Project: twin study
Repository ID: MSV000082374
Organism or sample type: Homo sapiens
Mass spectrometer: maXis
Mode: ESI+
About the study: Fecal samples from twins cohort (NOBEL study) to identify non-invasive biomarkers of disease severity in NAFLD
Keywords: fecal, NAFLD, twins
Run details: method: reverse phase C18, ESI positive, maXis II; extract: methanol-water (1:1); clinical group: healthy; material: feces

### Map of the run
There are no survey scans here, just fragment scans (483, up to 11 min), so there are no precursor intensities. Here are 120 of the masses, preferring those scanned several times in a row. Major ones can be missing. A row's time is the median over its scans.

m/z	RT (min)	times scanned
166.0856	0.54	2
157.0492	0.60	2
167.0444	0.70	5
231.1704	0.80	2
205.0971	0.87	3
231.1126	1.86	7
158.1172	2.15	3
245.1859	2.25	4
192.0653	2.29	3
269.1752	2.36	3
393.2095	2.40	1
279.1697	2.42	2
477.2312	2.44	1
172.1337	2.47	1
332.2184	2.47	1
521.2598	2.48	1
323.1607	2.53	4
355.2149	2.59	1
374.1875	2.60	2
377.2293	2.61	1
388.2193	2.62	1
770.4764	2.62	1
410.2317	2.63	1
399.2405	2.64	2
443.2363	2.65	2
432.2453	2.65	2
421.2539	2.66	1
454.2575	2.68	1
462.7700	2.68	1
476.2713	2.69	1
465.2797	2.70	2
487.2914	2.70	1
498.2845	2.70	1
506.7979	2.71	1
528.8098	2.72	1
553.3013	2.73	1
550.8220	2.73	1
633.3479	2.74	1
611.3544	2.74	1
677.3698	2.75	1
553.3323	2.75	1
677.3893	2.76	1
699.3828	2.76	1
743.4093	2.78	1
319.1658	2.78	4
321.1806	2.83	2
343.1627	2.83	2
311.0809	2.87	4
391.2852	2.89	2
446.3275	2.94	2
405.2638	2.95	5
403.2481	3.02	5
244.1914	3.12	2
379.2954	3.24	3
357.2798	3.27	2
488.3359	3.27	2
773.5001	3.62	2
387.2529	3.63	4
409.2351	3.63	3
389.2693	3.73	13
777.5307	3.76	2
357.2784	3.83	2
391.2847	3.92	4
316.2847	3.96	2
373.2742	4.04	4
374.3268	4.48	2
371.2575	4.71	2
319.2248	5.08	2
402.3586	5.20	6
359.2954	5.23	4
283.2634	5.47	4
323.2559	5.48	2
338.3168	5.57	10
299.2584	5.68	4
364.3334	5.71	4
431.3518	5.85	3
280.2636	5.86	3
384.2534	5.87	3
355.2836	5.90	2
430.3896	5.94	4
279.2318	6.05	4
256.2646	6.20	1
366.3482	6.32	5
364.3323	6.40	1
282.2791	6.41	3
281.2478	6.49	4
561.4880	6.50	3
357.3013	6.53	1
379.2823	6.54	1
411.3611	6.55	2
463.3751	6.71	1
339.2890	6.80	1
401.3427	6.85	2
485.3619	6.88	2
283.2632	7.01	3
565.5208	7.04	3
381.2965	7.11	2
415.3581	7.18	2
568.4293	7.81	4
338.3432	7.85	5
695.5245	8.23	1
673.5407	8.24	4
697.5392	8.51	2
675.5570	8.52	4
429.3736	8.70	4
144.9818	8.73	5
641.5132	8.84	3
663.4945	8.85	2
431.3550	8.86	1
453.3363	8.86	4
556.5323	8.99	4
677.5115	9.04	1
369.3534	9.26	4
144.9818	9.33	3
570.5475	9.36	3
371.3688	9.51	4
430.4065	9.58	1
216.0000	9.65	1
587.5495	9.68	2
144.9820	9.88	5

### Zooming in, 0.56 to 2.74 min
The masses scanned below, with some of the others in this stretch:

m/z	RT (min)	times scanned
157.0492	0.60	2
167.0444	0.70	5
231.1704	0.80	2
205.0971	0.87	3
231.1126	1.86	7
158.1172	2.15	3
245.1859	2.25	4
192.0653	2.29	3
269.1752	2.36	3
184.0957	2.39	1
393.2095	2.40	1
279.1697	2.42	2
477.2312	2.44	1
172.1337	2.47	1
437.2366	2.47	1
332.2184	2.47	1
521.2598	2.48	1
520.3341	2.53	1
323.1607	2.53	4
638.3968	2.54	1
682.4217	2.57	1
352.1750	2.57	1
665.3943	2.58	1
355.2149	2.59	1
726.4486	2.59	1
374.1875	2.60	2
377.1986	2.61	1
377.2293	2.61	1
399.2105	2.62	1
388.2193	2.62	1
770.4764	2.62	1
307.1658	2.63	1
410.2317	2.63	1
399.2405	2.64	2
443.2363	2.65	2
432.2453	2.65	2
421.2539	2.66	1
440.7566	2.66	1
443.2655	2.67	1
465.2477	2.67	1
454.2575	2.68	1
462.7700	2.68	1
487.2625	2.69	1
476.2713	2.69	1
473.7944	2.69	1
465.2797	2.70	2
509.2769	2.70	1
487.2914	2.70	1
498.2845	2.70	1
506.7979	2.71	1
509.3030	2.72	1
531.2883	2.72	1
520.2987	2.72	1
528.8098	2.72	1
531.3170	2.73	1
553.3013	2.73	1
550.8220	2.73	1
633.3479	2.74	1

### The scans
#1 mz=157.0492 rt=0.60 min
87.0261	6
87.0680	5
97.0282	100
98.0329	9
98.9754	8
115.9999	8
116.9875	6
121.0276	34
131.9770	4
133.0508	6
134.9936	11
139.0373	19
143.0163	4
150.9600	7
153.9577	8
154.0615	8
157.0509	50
Losses from the precursor: H2O to 139.0373, 2 H2O to 121.0276, C2H4O2 to 97.0282. Tentative formulas, best first: C7H9O4+, score 0.73. Top candidate: [M+H]+ of C7H8O4. Under C7H9O4+: assigned ions: 121.0276 C7H5O2+, 97.0282 C5H5O2+.

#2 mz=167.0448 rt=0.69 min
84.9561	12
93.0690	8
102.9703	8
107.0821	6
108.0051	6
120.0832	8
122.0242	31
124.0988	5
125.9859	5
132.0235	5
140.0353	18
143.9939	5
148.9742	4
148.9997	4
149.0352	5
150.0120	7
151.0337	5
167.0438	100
The ion is C7H7N2O3+. A better scan would help confirm this.

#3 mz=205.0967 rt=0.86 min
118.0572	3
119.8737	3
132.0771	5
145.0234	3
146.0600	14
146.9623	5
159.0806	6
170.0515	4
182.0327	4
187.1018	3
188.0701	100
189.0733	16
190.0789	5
Best structure, with high confidence: Tryptophan, NC(Cc1c[nH]c2ccccc12)C(=O)O (C11H12N2O2, [M+H]+). Class: Indoles and derivatives.
Structure candidates for C11H12N2O2 [M+H]+, most likely first:
Tryptophan, NC(Cc1c[nH]c2ccccc12)C(=O)O (94%)
none of these (6%)
Peak assignments:
146.0600 C9H8NO+
188.0701 C11H10NO2+

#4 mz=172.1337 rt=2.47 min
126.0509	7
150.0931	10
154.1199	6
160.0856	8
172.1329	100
Ion formula probably C9H18NO2+.

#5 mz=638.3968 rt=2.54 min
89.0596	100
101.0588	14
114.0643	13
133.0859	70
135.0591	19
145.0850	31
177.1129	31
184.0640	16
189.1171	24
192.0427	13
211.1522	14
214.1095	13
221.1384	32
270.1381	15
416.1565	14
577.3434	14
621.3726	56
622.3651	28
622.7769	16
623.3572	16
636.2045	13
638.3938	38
Small ions: 133.0859 C6H13O3+, 89.0596 C4H9O2+. Commonly read as 133.0859 (polyethylene glycol unit), 89.0596 (polyethylene glycol unit), though other structures fit.

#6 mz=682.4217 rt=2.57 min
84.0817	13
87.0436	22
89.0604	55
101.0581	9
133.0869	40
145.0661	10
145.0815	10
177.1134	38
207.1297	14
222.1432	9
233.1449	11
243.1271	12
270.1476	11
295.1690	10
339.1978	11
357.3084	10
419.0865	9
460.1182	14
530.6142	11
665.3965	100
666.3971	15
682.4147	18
Ion formula probably C29H64NO16+. A better scan would help confirm this.

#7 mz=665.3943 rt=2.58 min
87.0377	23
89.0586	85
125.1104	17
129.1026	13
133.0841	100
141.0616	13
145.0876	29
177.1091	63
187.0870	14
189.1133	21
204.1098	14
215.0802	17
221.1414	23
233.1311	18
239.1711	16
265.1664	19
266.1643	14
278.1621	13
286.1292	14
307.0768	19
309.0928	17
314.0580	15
Small ions: 129.1026 C6H13N2O+, 89.0586 C4H9O2+. Commonly read as 89.0586 (polyethylene glycol unit), though other structures fit.

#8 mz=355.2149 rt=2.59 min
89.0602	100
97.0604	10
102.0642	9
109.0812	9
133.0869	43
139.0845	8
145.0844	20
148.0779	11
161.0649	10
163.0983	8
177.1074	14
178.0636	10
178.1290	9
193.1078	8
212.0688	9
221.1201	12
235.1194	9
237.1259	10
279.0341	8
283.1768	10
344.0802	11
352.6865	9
Ion formula probably C16H35O6S+.
Structure candidates for C16H34O6S [M+H]+, most likely first:
2-(2-dodecoxyethoxy)ethyl hydrogen sulfate, CCCCCCCCCCCCOCCOCCOS(=O)(=O)O (45%)
none of these (55%)
Peak assignments:
89.0602 C4H9O2+
145.0844 C7H13O3+
221.1201 C10H21O3S+

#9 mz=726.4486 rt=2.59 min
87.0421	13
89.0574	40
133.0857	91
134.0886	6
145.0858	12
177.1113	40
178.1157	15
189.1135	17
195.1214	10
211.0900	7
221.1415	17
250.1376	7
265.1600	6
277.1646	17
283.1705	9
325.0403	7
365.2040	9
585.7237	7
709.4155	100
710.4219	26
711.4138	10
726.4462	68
Ion C31H68NO17+, likely [M+NH4]+ of C31H64O17; structure open.
Structure candidates for C31H64O17 [M+NH4]+, most likely first:
OCCOCCOCCOCCOCCOCCOCCOCC(O)COCCOCCOCCOCCOCCOCCOCCO (in silico) (10%)
none of these (90%)
Peak assignments:
133.0857 C6H13O3+
145.0858 C7H13O3+
177.1113 C8H17O4+
189.1135 C12H15NO+•
195.1214 C8H19O5+
221.1415 C13H19NO2+•
277.1646 C13H25O6+
325.0403 C10H13O12+
709.4155 C31H65O17+
726.4462 C31H68NO17+ (precursor)

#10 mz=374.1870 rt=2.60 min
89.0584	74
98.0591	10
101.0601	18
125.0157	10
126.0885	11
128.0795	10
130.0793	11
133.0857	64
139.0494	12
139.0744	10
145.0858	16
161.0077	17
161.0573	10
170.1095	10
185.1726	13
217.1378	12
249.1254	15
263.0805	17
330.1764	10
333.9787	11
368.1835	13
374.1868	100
Small ions: 145.0858 C7H13O3+, 139.0494 C6H7N2O2+, 133.0857 C6H13O3+, 101.0601 C5H9O2+, 89.0584 C4H9O2+. Commonly read as 133.0857 (polyethylene glycol unit), 89.0584 (polyethylene glycol unit), though other structures fit.

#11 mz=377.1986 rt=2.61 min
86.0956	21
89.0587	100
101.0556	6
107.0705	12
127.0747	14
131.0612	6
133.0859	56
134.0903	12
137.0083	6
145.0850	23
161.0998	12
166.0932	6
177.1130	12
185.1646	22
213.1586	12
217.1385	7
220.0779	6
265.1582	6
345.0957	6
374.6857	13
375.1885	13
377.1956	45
Small ions: 133.0859 C6H13O3+, 107.0705 C4H11O3+, 89.0587 C4H9O2+, 86.0956 C5H12N+. Commonly read as 133.0859 (polyethylene glycol unit), 89.0587 (polyethylene glycol unit), 86.0956 (leucine or isoleucine immonium), though other structures fit.

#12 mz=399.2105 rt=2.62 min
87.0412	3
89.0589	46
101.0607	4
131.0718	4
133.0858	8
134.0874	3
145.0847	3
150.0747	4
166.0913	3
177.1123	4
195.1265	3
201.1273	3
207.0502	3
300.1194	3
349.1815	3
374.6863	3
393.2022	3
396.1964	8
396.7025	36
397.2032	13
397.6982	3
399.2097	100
Small ions: 133.0858 C6H13O3+, 89.0589 C4H9O2+. Commonly read as 133.0858 (polyethylene glycol unit), 89.0589 (polyethylene glycol unit), though other structures fit.

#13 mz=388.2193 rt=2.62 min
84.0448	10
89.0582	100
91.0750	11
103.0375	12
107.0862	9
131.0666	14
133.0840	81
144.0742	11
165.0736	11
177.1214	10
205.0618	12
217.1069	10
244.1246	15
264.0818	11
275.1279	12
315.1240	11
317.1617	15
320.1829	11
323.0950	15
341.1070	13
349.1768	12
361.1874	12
Small ions: 107.0862 C8H11+, 91.0750 C4H11O2+, 84.0448 C4H6NO+.

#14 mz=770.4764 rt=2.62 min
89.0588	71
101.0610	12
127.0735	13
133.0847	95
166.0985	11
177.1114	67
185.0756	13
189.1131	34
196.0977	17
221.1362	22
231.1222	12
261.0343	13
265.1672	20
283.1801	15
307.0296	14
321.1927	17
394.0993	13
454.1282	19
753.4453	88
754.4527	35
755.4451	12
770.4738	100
Losses from the precursor: NH3 to 753.4453. Small ions: 89.0588 C4H9O2+. Commonly read as 89.0588 (polyethylene glycol unit), though other structures fit.

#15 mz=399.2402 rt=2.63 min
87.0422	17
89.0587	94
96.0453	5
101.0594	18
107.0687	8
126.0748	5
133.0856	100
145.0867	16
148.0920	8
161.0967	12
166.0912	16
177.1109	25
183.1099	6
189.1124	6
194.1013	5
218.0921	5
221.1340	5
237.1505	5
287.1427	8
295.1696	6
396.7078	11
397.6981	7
Ion formula probably C18H39O7S+.
Structure candidates for C18H38O7S [M+H]+, most likely first:
2-[2-(2-dodecoxyethoxy)ethoxy]ethyl hydrogen sulfate, CCCCCCCCCCCCOCCOCCOCCOS(=O)(=O)O (38%)
OCCOCCOCCOCCOCCOCCOCCCCCCS (3%)
none of these (59%)
Peak assignments:
89.0587 C4H9O2+
101.0594 C5H9O2+
133.0856 C6H13O3+
177.1109 C8H17O4+
189.1124 C9H17O4+
237.1505 C11H25O3S+
295.1696 C17H27O2S+

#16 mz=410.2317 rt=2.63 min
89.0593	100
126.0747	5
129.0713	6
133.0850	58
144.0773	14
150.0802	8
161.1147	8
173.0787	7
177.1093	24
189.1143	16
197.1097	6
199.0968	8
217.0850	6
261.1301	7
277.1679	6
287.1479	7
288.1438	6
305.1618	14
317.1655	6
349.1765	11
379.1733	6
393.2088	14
Tentative formulas, best first: C17H36N3O6S+, score 0.58. Under C17H36N3O6S+: peaks explained: 349.1765 C15H29N2O5S+, 288.1438 C13H22NO6+, 287.1479 C14H23O6+, 261.1301 C16H21OS+, 217.0850 C13H13O3+, 199.0968 C10H15O4+, 197.1097 C10H17N2S+, 133.0850 C6H13O3+, 89.0593 C4H9O2+.

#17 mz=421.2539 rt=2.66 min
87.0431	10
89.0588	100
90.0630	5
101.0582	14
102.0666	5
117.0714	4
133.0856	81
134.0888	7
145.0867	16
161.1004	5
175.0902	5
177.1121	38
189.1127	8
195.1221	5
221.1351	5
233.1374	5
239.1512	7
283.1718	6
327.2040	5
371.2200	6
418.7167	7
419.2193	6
Small ions: 89.0588 C4H9O2+, 87.0431 C4H7O2+. Commonly read as 89.0588 (polyethylene glycol unit), though other structures fit.

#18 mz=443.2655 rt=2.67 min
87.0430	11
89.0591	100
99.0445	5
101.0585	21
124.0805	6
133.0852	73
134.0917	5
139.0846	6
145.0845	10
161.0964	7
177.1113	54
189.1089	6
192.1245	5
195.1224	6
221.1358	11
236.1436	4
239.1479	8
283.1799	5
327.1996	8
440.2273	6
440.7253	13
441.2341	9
Small ions: 99.0445 C5H7O2+, 89.0591 C4H9O2+, 87.0430 C4H7O2+. Commonly read as 89.0591 (polyethylene glycol unit), though other structures fit.

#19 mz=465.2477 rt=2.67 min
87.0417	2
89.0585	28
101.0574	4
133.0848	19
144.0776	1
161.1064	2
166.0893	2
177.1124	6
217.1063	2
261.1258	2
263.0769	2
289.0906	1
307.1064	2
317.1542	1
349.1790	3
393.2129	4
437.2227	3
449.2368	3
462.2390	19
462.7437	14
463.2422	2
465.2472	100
Small ions: 161.1064 C10H13N2+, 89.0585 C4H9O2+. Commonly read as 89.0585 (polyethylene glycol unit), though other structures fit.

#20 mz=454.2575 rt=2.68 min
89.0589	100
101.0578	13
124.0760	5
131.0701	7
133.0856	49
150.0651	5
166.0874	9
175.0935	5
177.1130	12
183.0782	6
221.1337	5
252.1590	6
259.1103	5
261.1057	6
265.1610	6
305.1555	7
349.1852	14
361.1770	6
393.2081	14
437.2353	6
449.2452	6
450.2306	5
Small ions: 131.0701 C6H11O3+, 124.0760 C7H10NO+, 89.0589 C4H9O2+. Commonly read as 89.0589 (polyethylene glycol unit), though other structures fit.

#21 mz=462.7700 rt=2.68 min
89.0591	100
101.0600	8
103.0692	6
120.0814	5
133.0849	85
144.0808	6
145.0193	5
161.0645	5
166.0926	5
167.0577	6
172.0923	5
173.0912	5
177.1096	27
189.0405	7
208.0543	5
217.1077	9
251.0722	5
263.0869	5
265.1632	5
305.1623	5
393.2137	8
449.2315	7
Small ions: 173.0912 C7H13N2O3+, 144.0808 C10H10N+, 101.0600 C5H9O2+, 89.0591 C4H9O2+. Commonly read as 89.0591 (polyethylene glycol unit), though other structures fit.

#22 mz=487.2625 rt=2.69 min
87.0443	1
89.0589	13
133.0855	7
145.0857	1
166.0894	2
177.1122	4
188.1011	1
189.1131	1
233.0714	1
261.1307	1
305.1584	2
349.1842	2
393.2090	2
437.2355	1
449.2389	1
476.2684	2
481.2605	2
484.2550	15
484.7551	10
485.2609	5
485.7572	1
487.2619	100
Small ions: 145.0857 C7H13O3+, 89.0589 C4H9O2+, 87.0443 C4H7O2+. Commonly read as 89.0589 (polyethylene glycol unit), though other structures fit.

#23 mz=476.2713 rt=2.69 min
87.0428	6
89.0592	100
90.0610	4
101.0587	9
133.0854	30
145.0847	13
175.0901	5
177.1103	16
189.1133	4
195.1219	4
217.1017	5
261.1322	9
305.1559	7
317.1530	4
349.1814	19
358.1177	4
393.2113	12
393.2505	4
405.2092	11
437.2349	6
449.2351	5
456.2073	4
Small ions: 89.0592 C4H9O2+, 87.0428 C4H7O2+. Commonly read as 89.0592 (polyethylene glycol unit), though other structures fit.

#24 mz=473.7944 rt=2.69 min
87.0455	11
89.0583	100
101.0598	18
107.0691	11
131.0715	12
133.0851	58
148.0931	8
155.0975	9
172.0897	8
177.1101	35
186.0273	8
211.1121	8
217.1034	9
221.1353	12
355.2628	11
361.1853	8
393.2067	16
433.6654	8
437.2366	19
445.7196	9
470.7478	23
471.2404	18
Small ions: 107.0691 C4H11O3+, 101.0598 C5H9O2+.

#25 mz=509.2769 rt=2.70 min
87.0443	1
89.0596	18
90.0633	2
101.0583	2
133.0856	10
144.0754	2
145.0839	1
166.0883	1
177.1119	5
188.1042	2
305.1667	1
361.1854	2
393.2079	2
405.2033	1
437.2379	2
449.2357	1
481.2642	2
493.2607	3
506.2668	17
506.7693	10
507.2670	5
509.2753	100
Small ions: 144.0754 C5H10N3O2+, 89.0596 C4H9O2+, 87.0443 C4H7O2+. Commonly read as 89.0596 (polyethylene glycol unit), though other structures fit.

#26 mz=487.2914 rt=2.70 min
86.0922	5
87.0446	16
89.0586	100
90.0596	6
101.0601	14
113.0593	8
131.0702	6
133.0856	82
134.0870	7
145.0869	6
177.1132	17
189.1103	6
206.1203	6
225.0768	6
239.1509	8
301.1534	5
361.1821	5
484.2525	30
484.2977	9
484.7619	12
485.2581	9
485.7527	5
Small ions: 131.0702 C6H11O3+, 101.0601 C5H9O2+, 89.0586 C4H9O2+, 87.0446 C4H7O2+. Commonly read as 89.0586 (polyethylene glycol unit), though other structures fit.

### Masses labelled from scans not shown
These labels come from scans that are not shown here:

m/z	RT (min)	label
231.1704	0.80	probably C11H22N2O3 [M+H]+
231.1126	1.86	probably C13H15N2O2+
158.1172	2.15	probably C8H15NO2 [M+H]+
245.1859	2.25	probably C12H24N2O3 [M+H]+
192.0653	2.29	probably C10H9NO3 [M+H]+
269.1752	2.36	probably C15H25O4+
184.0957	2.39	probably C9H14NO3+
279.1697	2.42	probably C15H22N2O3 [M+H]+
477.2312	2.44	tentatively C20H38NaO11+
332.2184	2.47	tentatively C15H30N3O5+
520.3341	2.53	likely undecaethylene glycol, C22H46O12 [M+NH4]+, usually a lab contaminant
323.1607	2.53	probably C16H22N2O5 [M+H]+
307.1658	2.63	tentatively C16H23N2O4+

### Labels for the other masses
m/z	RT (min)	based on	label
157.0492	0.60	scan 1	unassigned
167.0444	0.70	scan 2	probably C7H7N2O3+
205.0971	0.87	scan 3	Tryptophan, C11H12N2O2 [M+H]+
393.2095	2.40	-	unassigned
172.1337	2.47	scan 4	tentatively C9H18NO2+
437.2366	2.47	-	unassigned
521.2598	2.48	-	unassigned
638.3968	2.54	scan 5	unassigned
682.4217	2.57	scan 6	tentatively C29H64NO16+
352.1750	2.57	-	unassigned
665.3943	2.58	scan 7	unassigned
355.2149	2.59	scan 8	tentatively C16H35O6S+, in a PEG-type series, so probably a contaminant
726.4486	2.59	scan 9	probably C31H64O17 [M+NH4]+
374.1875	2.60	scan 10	unassigned
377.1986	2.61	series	likely a PEG-type polymer or detergent, one of a series 44.026 Da apart in neutral mass
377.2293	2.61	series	likely a PEG-type polymer or detergent, one of a series 44.026 Da apart in neutral mass
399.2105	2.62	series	likely a PEG-type polymer or detergent, one of a series 44.026 Da apart in neutral mass
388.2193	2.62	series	likely a PEG-type polymer or detergent, one of a series 44.026 Da apart in neutral mass
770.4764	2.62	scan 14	unassigned
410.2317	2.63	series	likely a PEG-type polymer or detergent, one of a series 44.026 Da apart in neutral mass
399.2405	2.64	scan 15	tentatively C18H39O7S+, in a PEG-type series, so probably a contaminant
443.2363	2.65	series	likely a PEG-type polymer or detergent, one of a series 44.026 Da apart in neutral mass
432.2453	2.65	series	likely a PEG-type polymer or detergent, one of a series 44.026 Da apart in neutral mass
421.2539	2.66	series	likely a PEG-type polymer or detergent, one of a series 44.026 Da apart in neutral mass
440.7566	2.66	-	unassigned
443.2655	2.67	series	likely a PEG-type polymer or detergent, one of a series 44.026 Da apart in neutral mass
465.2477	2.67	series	likely a PEG-type polymer or detergent, one of a series 44.026 Da apart in neutral mass
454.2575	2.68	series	likely a PEG-type polymer or detergent, one of a series 44.026 Da apart in neutral mass
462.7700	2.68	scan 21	unassigned
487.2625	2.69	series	likely a PEG-type polymer or detergent, one of a series 44.026 Da apart in neutral mass
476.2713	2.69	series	likely a PEG-type polymer or detergent, one of a series 44.026 Da apart in neutral mass
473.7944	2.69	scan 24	unassigned
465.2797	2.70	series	likely a PEG-type polymer or detergent, one of a series 44.026 Da apart in neutral mass
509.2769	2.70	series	likely a PEG-type polymer or detergent, one of a series 44.026 Da apart in neutral mass
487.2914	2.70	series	likely a PEG-type polymer or detergent, one of a series 44.026 Da apart in neutral mass
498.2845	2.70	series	likely a PEG-type polymer or detergent, one of a series 44.026 Da apart in neutral mass
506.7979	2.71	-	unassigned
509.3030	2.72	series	likely a PEG-type polymer or detergent, one of a series 44.026 Da apart in neutral mass
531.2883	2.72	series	likely a PEG-type polymer or detergent, one of a series 44.026 Da apart in neutral mass
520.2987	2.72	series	likely a PEG-type polymer or detergent, one of a series 44.026 Da apart in neutral mass
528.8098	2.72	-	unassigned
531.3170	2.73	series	likely a PEG-type polymer or detergent, one of a series 44.026 Da apart in neutral mass
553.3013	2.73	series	likely a PEG-type polymer or detergent, one of a series 44.026 Da apart in neutral mass
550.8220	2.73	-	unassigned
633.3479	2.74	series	likely a PEG-type polymer or detergent, one of a series 44.026 Da apart in neutral mass